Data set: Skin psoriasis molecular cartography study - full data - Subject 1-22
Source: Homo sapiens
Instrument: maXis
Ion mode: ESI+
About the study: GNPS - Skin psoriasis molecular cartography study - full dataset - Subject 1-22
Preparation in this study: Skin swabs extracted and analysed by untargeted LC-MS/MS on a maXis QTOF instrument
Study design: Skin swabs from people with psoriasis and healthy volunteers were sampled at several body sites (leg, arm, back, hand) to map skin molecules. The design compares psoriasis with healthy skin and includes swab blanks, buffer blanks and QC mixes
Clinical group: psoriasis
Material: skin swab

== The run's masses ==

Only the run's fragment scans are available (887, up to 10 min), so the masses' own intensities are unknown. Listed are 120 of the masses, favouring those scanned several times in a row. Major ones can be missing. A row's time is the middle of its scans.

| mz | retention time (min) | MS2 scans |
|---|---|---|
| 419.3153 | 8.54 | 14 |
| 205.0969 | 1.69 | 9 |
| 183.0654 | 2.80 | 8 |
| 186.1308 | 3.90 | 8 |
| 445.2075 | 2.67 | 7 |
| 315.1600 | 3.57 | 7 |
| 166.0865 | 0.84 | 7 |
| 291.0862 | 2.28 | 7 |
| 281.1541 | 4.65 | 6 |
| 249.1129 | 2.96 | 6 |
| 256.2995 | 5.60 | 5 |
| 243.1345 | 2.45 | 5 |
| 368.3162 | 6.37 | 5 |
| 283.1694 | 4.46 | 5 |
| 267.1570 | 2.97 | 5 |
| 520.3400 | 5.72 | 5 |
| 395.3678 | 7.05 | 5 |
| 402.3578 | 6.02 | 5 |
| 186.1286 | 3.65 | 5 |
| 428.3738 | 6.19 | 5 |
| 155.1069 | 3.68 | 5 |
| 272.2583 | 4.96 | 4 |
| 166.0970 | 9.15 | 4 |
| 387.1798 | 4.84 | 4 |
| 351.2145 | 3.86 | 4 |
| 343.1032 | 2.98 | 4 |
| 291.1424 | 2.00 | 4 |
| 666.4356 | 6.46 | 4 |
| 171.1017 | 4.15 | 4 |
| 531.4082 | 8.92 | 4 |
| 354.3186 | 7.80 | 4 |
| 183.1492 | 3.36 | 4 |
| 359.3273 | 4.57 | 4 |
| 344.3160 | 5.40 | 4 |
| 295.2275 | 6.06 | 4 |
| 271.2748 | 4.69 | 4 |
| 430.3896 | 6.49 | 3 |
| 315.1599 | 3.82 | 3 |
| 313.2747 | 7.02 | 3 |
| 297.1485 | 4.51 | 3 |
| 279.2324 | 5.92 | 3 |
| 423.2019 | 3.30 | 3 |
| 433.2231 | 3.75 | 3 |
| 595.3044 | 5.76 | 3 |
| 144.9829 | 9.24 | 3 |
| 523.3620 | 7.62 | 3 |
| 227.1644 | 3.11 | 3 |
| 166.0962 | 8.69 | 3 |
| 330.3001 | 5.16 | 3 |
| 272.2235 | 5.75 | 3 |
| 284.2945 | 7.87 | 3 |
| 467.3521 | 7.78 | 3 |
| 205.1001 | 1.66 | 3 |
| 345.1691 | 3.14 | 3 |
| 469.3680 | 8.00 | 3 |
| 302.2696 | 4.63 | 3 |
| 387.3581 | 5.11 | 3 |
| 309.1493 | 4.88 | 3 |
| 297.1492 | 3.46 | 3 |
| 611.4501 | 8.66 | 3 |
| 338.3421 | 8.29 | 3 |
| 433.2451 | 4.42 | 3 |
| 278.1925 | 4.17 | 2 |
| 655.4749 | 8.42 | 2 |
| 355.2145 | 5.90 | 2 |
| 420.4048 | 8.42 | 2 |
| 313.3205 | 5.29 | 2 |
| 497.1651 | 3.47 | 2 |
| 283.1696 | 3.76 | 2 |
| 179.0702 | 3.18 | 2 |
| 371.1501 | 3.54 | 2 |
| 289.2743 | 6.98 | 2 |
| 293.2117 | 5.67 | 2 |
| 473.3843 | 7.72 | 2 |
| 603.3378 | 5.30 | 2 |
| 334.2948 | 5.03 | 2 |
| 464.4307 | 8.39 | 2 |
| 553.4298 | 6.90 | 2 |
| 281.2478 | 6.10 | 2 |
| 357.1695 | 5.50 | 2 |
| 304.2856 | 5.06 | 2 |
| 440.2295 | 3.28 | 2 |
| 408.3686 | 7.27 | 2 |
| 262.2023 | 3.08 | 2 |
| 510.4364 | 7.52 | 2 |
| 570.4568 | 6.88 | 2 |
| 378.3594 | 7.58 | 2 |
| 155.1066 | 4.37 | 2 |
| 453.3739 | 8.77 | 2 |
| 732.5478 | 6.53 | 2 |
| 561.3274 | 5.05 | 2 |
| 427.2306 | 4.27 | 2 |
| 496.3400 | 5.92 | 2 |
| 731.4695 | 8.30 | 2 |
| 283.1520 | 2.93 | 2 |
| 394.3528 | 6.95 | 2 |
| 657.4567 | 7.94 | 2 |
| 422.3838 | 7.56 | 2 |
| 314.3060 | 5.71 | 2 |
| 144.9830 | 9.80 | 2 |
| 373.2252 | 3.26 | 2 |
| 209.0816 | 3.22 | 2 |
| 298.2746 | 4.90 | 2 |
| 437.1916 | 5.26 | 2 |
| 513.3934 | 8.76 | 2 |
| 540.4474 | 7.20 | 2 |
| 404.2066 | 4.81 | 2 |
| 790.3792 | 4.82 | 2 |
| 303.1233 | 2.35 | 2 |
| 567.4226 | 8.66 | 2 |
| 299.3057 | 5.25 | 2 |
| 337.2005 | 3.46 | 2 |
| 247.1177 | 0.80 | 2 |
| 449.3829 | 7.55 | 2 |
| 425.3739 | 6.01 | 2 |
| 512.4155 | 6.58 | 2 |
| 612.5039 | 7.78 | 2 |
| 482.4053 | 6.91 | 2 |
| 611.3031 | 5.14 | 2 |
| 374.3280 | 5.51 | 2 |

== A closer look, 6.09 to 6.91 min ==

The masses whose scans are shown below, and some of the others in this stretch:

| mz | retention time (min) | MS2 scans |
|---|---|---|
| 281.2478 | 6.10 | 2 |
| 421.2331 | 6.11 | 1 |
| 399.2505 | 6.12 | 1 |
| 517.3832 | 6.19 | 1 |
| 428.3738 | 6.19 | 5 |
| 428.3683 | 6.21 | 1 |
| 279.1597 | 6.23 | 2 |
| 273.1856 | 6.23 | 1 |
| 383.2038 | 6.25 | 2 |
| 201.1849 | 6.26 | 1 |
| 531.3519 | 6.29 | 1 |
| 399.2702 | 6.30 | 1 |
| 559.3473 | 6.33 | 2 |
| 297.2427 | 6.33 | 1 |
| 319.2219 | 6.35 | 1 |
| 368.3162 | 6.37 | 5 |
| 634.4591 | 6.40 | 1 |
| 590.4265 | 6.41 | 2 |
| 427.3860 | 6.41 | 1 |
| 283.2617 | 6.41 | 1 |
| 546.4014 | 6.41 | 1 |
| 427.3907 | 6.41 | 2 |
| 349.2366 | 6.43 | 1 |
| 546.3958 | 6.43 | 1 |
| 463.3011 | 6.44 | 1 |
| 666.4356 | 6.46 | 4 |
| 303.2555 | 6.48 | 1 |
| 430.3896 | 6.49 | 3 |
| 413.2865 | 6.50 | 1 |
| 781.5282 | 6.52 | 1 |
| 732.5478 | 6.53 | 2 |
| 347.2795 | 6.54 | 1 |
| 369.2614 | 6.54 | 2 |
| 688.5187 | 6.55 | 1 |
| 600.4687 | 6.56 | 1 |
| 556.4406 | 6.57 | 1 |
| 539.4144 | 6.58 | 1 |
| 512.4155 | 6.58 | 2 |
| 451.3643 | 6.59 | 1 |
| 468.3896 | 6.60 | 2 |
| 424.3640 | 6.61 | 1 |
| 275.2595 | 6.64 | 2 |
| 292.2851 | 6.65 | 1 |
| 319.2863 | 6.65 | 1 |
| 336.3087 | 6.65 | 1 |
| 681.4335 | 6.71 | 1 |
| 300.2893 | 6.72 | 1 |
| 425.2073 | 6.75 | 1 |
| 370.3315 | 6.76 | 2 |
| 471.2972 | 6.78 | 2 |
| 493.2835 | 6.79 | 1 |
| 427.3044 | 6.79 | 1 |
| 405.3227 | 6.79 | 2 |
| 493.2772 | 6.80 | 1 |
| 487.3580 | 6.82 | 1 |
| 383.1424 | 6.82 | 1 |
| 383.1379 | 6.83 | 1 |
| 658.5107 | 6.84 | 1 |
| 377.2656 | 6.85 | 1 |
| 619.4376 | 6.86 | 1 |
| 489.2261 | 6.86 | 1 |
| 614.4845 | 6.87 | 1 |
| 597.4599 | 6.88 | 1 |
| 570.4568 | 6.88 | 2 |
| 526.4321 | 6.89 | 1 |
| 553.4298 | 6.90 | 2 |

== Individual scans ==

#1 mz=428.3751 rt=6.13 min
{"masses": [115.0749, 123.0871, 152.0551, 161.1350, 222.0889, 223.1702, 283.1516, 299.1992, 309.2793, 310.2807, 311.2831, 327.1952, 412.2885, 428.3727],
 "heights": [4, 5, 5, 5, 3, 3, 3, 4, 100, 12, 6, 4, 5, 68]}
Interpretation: Ion formula C25H50NO4+; adduct and structure open. This scan alone may not settle the call.
Peaks: 115.0749 = C6H11O2+ | 309.2793 = C20H37O2+ | 428.3727 = C25H50NO4+ (precursor)
Chance of each structure for C25H50NO4 [M]+: CCCCCCCCC=CCCCCCCCC(=O)OCC[N+](C)(CCO)CCO, p=0.10 | CCCCCCCCCCCCCCCC(CC(=O)OCC[N+](C)(C)C)OC(C)=O (in silico), p=0.05 | something else, p=0.85

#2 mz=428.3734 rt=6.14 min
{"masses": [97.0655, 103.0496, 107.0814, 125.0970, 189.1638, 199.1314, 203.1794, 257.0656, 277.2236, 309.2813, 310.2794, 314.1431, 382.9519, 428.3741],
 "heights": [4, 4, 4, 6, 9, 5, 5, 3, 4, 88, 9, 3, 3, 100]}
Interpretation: Ion formula C25H50NO4+; adduct and structure open. This scan alone may not settle the call.

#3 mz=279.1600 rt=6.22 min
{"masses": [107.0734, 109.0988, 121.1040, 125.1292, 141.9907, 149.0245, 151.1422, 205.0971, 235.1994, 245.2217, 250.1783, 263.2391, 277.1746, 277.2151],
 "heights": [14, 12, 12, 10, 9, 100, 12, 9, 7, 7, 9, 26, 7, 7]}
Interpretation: Likely formula C16H22O4 ([M+H]+, ion C16H23O4+).

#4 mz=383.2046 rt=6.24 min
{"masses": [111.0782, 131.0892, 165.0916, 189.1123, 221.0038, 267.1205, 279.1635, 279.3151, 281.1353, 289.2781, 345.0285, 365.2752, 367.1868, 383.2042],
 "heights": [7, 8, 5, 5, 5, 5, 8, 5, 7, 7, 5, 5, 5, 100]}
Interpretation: Ion formula probably C18H32NaO7+. This scan alone may not settle the call.

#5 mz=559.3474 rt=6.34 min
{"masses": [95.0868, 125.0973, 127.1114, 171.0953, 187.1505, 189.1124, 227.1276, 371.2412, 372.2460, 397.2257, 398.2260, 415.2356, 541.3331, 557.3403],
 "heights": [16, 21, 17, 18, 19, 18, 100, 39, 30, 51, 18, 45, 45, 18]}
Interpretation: Ion formula probably C29H51O10+. This scan alone may not settle the call.

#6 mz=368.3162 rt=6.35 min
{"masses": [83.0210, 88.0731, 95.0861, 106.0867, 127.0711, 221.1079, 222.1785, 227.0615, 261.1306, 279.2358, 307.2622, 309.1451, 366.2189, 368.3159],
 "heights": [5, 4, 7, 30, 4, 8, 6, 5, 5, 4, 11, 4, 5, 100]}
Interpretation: Likely the lipid FA 18:2 amide of diethanolamine (C22H41NO3, [M+H]+).
Peaks: 95.0861 = C7H11+ | 106.0867 = C4H12NO2+ | 307.2622 = C20H35O2+ loss of C2H7NO | 368.3159 = C22H42NO3+ (precursor)

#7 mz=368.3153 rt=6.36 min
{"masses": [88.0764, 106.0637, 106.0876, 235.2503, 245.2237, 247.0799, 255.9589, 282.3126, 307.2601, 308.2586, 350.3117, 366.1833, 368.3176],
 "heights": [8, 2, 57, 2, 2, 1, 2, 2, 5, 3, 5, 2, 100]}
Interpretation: Ion formula C22H42NO3+; adduct and structure open. This scan alone may not settle the call.

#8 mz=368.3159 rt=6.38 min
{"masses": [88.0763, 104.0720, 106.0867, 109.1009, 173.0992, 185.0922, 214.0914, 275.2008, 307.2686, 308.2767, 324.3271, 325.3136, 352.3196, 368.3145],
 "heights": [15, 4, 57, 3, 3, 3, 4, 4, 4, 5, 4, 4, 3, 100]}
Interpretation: Likely formula C22H41NO3 ([M+H]+, ion C22H42NO3+). This scan alone may not settle the call.
Peaks: 88.0763 = C4H10NO+ | 106.0867 = C4H12NO2+ | 109.1009 = C8H13+ | 324.3271 = C21H42NO+ loss of CO2 | 368.3145 = C22H42NO3+ (precursor)

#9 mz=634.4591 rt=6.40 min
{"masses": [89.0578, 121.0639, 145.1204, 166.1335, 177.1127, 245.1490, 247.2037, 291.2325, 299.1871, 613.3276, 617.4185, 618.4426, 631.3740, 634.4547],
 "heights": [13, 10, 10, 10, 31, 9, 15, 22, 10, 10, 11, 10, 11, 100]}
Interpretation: Formula: undetermined. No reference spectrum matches.

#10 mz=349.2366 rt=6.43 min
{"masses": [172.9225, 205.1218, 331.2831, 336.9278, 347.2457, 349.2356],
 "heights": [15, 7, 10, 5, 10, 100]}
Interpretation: Ion formula probably C21H33O4+.

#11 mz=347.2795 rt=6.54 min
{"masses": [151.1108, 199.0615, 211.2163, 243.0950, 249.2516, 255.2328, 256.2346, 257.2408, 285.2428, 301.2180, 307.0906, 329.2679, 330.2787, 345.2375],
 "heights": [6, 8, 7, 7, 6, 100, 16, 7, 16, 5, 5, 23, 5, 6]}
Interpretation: Tentatively the lipid MG 16:0;O (C19H38O5, [M+H]+).
Peaks: 151.1108 = C10H15O+ | 255.2328 = C16H31O2+ loss of C3H8O3 | 285.2428 = C17H33O3+ loss of C2H6O2 | 329.2679 = C19H37O4+ loss of H2O

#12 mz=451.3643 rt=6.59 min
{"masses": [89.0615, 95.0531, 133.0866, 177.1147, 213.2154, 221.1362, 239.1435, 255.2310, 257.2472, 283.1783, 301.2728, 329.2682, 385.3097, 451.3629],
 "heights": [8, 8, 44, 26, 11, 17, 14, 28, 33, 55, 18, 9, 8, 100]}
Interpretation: Ion formula C24H51O7+; adduct and structure open. This scan alone may not settle the call.

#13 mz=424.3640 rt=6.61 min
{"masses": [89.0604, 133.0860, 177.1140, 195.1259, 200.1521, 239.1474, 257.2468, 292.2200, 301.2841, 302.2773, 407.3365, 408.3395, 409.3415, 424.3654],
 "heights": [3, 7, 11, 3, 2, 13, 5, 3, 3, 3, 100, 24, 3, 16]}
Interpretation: [M+NH4]+ of C22H46O6; probably Laureth-5, CCCCCCCCCCCCOCCOCCOCCOCCOCCO or a near isomer.
Peaks: 239.1474 = C10H23O6+ | 407.3365 = C22H47O6+ loss of NH3 | 424.3654 = C22H50NO6+ (precursor)

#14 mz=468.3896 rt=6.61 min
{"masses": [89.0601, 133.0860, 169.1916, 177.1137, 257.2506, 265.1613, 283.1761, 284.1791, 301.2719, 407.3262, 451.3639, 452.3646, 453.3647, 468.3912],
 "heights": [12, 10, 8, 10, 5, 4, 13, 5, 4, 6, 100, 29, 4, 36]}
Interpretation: Tentatively Hexaethylene glycol monododecyl ether, CCCCCCCCCCCCOCCOCCOCCOCCOCCOCCO or a related isomer (C24H50O7, [M+NH4]+). Class: Organooxygen compounds.
Peaks: 283.1761 = C12H27O7+ | 451.3639 = C24H51O7+ loss of NH3 | 468.3912 = C24H54NO7+ (precursor)

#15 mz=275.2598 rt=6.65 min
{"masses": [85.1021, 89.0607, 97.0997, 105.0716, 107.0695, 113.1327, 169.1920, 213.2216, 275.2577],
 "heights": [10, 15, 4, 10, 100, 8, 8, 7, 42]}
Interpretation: [M+H]+ of C16H34O3; probably 2-(2-dodecoxyethoxy)ethanol, CCCCCCCCCCCCOCCOCCO or a near isomer.
Peaks: 85.1021 = C6H13+ | 107.0695 = C4H11O3+ | 113.1327 = C8H17+ | 213.2216 = C14H29O+ loss of C2H6O2 | 275.2577 = C16H35O3+ (precursor)

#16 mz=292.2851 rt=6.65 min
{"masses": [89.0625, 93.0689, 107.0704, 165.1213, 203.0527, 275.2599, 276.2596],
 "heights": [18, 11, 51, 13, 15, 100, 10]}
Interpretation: Comes out with scan 15, and together they fit one molecule, C16H34O3, as [M+H]+ there and [M+NH4]+ here. Tentatively 2-(2-dodecoxyethoxy)ethanol, CCCCCCCCCCCCOCCOCCO or a related isomer (C16H34O3, [M+NH4]+).
Peaks: 93.0689 = C7H9+ | 107.0704 = C4H11O3+ | 275.2599 = C16H35O3+ loss of NH3

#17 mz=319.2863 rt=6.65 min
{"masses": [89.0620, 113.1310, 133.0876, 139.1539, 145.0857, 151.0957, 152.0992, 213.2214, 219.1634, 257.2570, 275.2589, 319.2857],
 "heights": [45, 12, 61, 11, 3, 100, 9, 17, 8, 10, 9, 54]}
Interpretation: Ion formula C18H39O4+; adduct and structure open. This scan alone may not settle the call.

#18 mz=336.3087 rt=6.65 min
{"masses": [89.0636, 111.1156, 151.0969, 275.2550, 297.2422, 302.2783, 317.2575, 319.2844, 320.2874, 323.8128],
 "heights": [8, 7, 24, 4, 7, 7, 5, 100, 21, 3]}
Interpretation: Ion formula probably C18H42NO4+. This scan alone may not settle the call.
Peaks: 111.1156 = C8H15+ | 151.0969 = C6H15O4+ | 319.2844 = C18H39O4+ loss of NH3
Chance of each structure for C18H38O4 [M+NH4]+: Triethylene Glycol Monododecyl Ether, CCCCCCCCCCCCOCCOCCOCCO, p=0.10 | something else, p=0.90

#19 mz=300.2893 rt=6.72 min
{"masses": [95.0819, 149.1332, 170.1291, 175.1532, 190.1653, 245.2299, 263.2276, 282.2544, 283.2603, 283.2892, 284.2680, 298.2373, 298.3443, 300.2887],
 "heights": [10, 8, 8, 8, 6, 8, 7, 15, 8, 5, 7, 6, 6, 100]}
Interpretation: Ion formula C18H38NO2+; adduct and structure open.

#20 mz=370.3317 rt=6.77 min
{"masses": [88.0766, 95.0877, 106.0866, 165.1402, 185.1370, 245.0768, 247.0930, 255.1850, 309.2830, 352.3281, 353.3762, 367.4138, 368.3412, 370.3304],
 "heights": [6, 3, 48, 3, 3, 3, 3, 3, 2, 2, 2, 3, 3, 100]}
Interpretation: Ion formula C22H44NO3+; adduct and structure open. This scan alone may not settle the call.
Peaks: 88.0766 = C4H10NO+ | 106.0866 = C4H12NO2+ | 370.3304 = C22H44NO3+ (precursor)

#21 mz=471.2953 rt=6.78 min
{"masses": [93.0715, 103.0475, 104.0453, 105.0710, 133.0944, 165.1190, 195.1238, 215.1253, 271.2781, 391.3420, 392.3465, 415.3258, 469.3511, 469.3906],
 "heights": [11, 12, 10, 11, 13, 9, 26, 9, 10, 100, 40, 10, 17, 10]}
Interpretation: Ion formula probably C22H47O8S+. This scan alone may not settle the call.
Peaks: 105.0710 = C8H9+ | 195.1238 = C8H19O5+ | 391.3420 = C22H47O5+ loss of SO3
Chance of each structure for C22H46O8S [M+H]+: CCCCCCCCCCCCCCOCCOCCOCCOCCOS(=O)(=O)O, p=0.27 | CCCCCCCCCCCCOCCOCCOCCOCC(CC)OS(=O)(=O)O, p=0.09 | CCCCCCCCCCOCCCOCCCOCCCOCCCOS(=O)(=O)O, p=0.04 | something else, p=0.60

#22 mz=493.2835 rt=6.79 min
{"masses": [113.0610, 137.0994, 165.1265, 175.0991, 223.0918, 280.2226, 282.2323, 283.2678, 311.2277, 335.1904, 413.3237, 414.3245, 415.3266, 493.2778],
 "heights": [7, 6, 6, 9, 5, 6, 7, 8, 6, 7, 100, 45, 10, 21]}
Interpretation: Ion formula probably C22H46NaO8S+. This scan alone may not settle the call.
Peaks: 165.1265 = C11H17O+ | 335.1904 = C16H31O5S+ | 413.3237 = C22H46NaO5+ loss of SO3 | 493.2778 = C22H46NaO8S+ (precursor)
Chance of each structure for C22H46O8S [M+Na]+: CCCCCCCCCCCCCCOCCOCCOCCOCCOS(=O)(=O)O, p=0.27 | something else, p=0.73

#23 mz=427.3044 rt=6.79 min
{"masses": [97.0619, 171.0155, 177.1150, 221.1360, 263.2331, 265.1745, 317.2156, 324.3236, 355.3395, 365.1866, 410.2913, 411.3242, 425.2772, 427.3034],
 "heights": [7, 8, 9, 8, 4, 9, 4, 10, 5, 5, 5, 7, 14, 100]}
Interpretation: Ion formula probably C22H44NaO6+. This ion alone may not settle the call.

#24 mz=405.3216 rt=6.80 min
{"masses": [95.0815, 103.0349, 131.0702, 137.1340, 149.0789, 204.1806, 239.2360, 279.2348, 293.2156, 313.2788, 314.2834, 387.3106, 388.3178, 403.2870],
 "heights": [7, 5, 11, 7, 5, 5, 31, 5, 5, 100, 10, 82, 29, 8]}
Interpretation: Likely formula C22H44O6 ([M+H]+, ion C22H45O6+). This scan alone may not settle the call.
Peaks: 131.0702 = C6H11O3+ | 239.2360 = C16H31O+ | 387.3106 = C22H43O5+ loss of H2O
Chance of each structure for C22H44O6 [M+H]+: [3-(2,3-dihydroxypropoxy)-2-hydroxypropyl] hexadecanoate, CCCCCCCCCCCCCCCC(=O)OCC(O)COCC(O)CO, p=0.24 | [2-(2,3-dihydroxypropoxy)-3-hydroxypropyl] hexadecanoate, CCCCCCCCCCCCCCCC(=O)OCC(CO)OCC(O)CO, p=0.05 | CC(C)CCCCCCCCCCCCC(=O)OCC(O)COCC(O)CO, p=0.03 | something else, p=0.68

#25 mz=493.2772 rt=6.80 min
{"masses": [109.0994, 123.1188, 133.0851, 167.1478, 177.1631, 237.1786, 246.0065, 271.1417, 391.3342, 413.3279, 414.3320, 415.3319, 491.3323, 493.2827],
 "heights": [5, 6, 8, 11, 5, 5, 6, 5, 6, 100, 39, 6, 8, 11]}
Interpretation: Ion formula probably C22H46NaO8S+. This scan alone may not settle the call. Some main peaks are unassigned, so the spectrum may be mixed.

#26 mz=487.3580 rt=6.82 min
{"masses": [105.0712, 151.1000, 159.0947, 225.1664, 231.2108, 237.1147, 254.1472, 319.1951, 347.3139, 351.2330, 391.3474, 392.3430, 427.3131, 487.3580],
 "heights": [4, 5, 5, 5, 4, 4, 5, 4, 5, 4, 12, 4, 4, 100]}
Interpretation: Ion formula probably C25H52NaO7+. This ion alone may not settle the call.

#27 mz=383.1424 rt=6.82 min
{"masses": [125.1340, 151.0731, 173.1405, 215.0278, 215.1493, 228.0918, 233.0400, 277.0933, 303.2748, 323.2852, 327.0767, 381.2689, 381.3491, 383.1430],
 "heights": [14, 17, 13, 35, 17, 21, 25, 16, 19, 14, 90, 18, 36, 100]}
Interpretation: Ion formula probably C22H24O4P+. This scan alone may not settle the call.

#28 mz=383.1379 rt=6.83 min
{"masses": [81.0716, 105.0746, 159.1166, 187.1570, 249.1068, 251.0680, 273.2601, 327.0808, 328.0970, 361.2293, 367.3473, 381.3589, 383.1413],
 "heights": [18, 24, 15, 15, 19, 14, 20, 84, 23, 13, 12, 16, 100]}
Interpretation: Ion formula probably C22H24O4P+. This scan alone may not settle the call.

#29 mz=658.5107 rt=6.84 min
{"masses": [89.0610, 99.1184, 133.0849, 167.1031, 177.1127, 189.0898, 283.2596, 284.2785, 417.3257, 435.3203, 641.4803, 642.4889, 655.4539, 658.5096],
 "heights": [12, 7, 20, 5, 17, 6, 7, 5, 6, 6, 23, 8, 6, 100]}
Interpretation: Ion formula probably C33H72NO11+. This scan alone may not settle the call.

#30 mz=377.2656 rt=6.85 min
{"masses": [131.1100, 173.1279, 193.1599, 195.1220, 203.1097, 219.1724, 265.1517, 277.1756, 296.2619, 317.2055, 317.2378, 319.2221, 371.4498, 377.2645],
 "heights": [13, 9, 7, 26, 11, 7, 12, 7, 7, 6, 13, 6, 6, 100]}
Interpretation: Ion formula probably C21H38NaO4+.

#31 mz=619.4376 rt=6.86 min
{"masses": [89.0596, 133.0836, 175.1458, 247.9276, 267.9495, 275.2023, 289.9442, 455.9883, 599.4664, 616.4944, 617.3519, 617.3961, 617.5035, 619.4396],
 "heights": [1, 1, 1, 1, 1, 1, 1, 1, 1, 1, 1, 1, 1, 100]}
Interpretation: Ion formula probably C31H64NaO10+. This ion alone may not settle the call.

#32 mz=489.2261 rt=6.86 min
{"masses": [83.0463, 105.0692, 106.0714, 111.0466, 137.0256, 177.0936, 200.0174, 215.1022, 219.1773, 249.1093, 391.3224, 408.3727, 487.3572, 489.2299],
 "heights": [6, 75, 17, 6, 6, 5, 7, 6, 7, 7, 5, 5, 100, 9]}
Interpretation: Ion formula probably C30H33O6+. This ion alone may not settle the call. Some main peaks are unassigned, so the spectrum may be mixed.

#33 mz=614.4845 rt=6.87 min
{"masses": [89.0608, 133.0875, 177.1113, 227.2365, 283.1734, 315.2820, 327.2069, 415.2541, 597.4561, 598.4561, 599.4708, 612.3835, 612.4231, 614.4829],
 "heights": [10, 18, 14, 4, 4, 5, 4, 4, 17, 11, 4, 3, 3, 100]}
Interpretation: Ion formula probably C31H68NO10+. Class: Organooxygen compounds.
Peaks: 89.0608 = C4H9O2+ | 177.1113 = C8H17O4+ | 227.2365 = C15H31O+ | 283.1734 = C12H27O7+ | 415.2541 = C18H39O10+ | 597.4561 = C31H65O10+ loss of NH3 | 598.4561 = C30H64NO10+ loss of CH4 | 614.4829 = C31H68NO10+ (precursor)

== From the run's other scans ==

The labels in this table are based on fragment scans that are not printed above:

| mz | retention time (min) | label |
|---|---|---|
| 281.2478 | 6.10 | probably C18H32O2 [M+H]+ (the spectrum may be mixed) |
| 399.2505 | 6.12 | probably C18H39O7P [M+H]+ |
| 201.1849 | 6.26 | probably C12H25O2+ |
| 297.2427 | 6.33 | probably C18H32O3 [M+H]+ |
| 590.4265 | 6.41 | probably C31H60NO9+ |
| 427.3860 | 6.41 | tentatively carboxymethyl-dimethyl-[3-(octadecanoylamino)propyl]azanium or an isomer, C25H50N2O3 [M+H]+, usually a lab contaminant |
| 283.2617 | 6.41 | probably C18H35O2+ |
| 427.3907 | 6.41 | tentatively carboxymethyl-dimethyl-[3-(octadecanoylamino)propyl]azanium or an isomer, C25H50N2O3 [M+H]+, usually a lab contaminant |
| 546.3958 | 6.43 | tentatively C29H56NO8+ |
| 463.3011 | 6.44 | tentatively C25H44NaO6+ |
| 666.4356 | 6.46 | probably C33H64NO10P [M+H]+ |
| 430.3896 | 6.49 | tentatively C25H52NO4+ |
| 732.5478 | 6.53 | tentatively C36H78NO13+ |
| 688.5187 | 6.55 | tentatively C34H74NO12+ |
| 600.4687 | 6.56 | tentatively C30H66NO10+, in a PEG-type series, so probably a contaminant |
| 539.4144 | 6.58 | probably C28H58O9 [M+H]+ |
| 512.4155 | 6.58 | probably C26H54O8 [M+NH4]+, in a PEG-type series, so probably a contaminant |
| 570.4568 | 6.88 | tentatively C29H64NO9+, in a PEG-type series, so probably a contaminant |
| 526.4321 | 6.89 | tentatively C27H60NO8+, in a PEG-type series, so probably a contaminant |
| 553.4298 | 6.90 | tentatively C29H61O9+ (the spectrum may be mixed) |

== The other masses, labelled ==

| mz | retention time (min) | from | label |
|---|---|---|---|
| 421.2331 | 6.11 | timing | probably [M+Na]+ of the molecule that gives 399.2505 (C18H39O7P) |
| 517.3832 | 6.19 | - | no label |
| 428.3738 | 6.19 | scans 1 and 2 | probably C25H50NO4+ |
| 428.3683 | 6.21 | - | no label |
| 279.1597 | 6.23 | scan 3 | probably C16H22O4 [M+H]+ |
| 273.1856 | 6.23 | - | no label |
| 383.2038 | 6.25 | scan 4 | tentatively C18H32NaO7+ |
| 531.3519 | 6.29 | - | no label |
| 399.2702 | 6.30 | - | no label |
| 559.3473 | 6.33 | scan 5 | tentatively C29H51O10+ |
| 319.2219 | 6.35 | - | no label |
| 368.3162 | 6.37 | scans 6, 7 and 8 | likely FA 18:2 amide of diethanolamine, C22H41NO3 [M+H]+, usually a lab contaminant |
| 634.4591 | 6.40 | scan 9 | no label |
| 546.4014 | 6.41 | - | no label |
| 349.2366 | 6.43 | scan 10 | tentatively C21H33O4+ |
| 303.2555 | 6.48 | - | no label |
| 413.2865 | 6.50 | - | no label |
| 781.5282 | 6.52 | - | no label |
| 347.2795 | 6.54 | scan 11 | tentatively MG 16:0;O, C19H38O5 [M+H]+ |
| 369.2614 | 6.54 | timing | probably [M+Na]+ of the molecule that gives 347.2795 (tentatively MG 16:0;O) |
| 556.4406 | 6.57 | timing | probably [M+NH4]+ of the molecule that gives 539.4144 (C28H58O9) |
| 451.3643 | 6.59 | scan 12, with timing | probably [M+H]+ of the molecule that gives 468.3896 (tentatively Hexaethylene glycol monododecyl ether or an isomer), usually a lab contaminant |
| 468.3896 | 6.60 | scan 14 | tentatively Hexaethylene glycol monododecyl ether or an isomer, C24H50O7 [M+NH4]+, usually a lab contaminant |
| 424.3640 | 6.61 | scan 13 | likely Laureth-5 or an isomer, C22H46O6 [M+NH4]+, usually a lab contaminant |
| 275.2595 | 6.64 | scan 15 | likely 2-(2-dodecoxyethoxy)ethanol or an isomer, C16H34O3 [M+H]+, usually a lab contaminant |
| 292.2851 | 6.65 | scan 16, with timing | probably [M+NH4]+ of the molecule that gives 275.2595 (likely 2-(2-dodecoxyethoxy)ethanol or an isomer), usually a lab contaminant |
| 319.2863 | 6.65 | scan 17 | probably C18H39O4+ |
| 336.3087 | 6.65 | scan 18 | tentatively C18H42NO4+ |
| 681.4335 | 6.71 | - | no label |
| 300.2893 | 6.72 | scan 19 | probably C18H38NO2+ |
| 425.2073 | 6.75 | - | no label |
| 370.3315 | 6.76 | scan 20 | probably C22H44NO3+ |
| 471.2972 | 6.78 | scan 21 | tentatively C22H47O8S+ |
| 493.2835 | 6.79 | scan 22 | tentatively C22H46NaO8S+ |
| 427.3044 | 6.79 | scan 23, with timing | probably [M+Na]+ of the molecule that gives 405.3227 (C22H44O6) |
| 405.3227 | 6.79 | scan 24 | probably C22H44O6 [M+H]+ |
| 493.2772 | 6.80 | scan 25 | tentatively C22H46NaO8S+ (the spectrum may be mixed) |
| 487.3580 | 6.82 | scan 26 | tentatively C25H52NaO7+ |
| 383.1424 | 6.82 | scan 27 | tentatively C22H24O4P+ |
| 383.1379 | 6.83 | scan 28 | tentatively C22H24O4P+ |
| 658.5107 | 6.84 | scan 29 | tentatively C33H72NO11+, in a PEG-type series, so probably a contaminant |
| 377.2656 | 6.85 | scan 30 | tentatively C21H38NaO4+ |
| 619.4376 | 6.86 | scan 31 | tentatively C31H64NaO10+ |
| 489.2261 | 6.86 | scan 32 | tentatively C30H33O6+ (the spectrum may be mixed) |
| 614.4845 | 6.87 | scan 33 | tentatively C31H68NO10+, in a PEG-type series, so probably a contaminant |
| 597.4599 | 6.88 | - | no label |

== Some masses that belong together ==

- At 6.12 min, 2 masses probably come from one molecule, C18H39O7P: 399.2505 [M+H]+ and 421.2331 [M+Na]+.
- At 6.54 min, 2 masses probably come from one molecule, tentatively MG 16:0;O (C19H38O5): 347.2795 [M+H]+ and 369.2614 [M+Na]+.
- At 6.58 min, 2 masses probably come from one molecule, C28H58O9: 539.4144 [M+H]+ and 556.4406 [M+NH4]+.
- At 6.60 min, 2 masses probably come from one molecule, tentatively Hexaethylene glycol monododecyl ether or an isomer (C24H50O7), usually a lab contaminant: 468.3896 [M+NH4]+ and 451.3643 [M+H]+.
- At 6.64 min, 2 masses probably come from one molecule, likely 2-(2-dodecoxyethoxy)ethanol or an isomer (C16H34O3), usually a lab contaminant: 275.2595 [M+H]+ and 292.2851 [M+NH4]+.
- At 6.79 min, 2 masses probably come from one molecule, C22H44O6: 405.3227 [M+H]+ and 427.3044 [M+Na]+.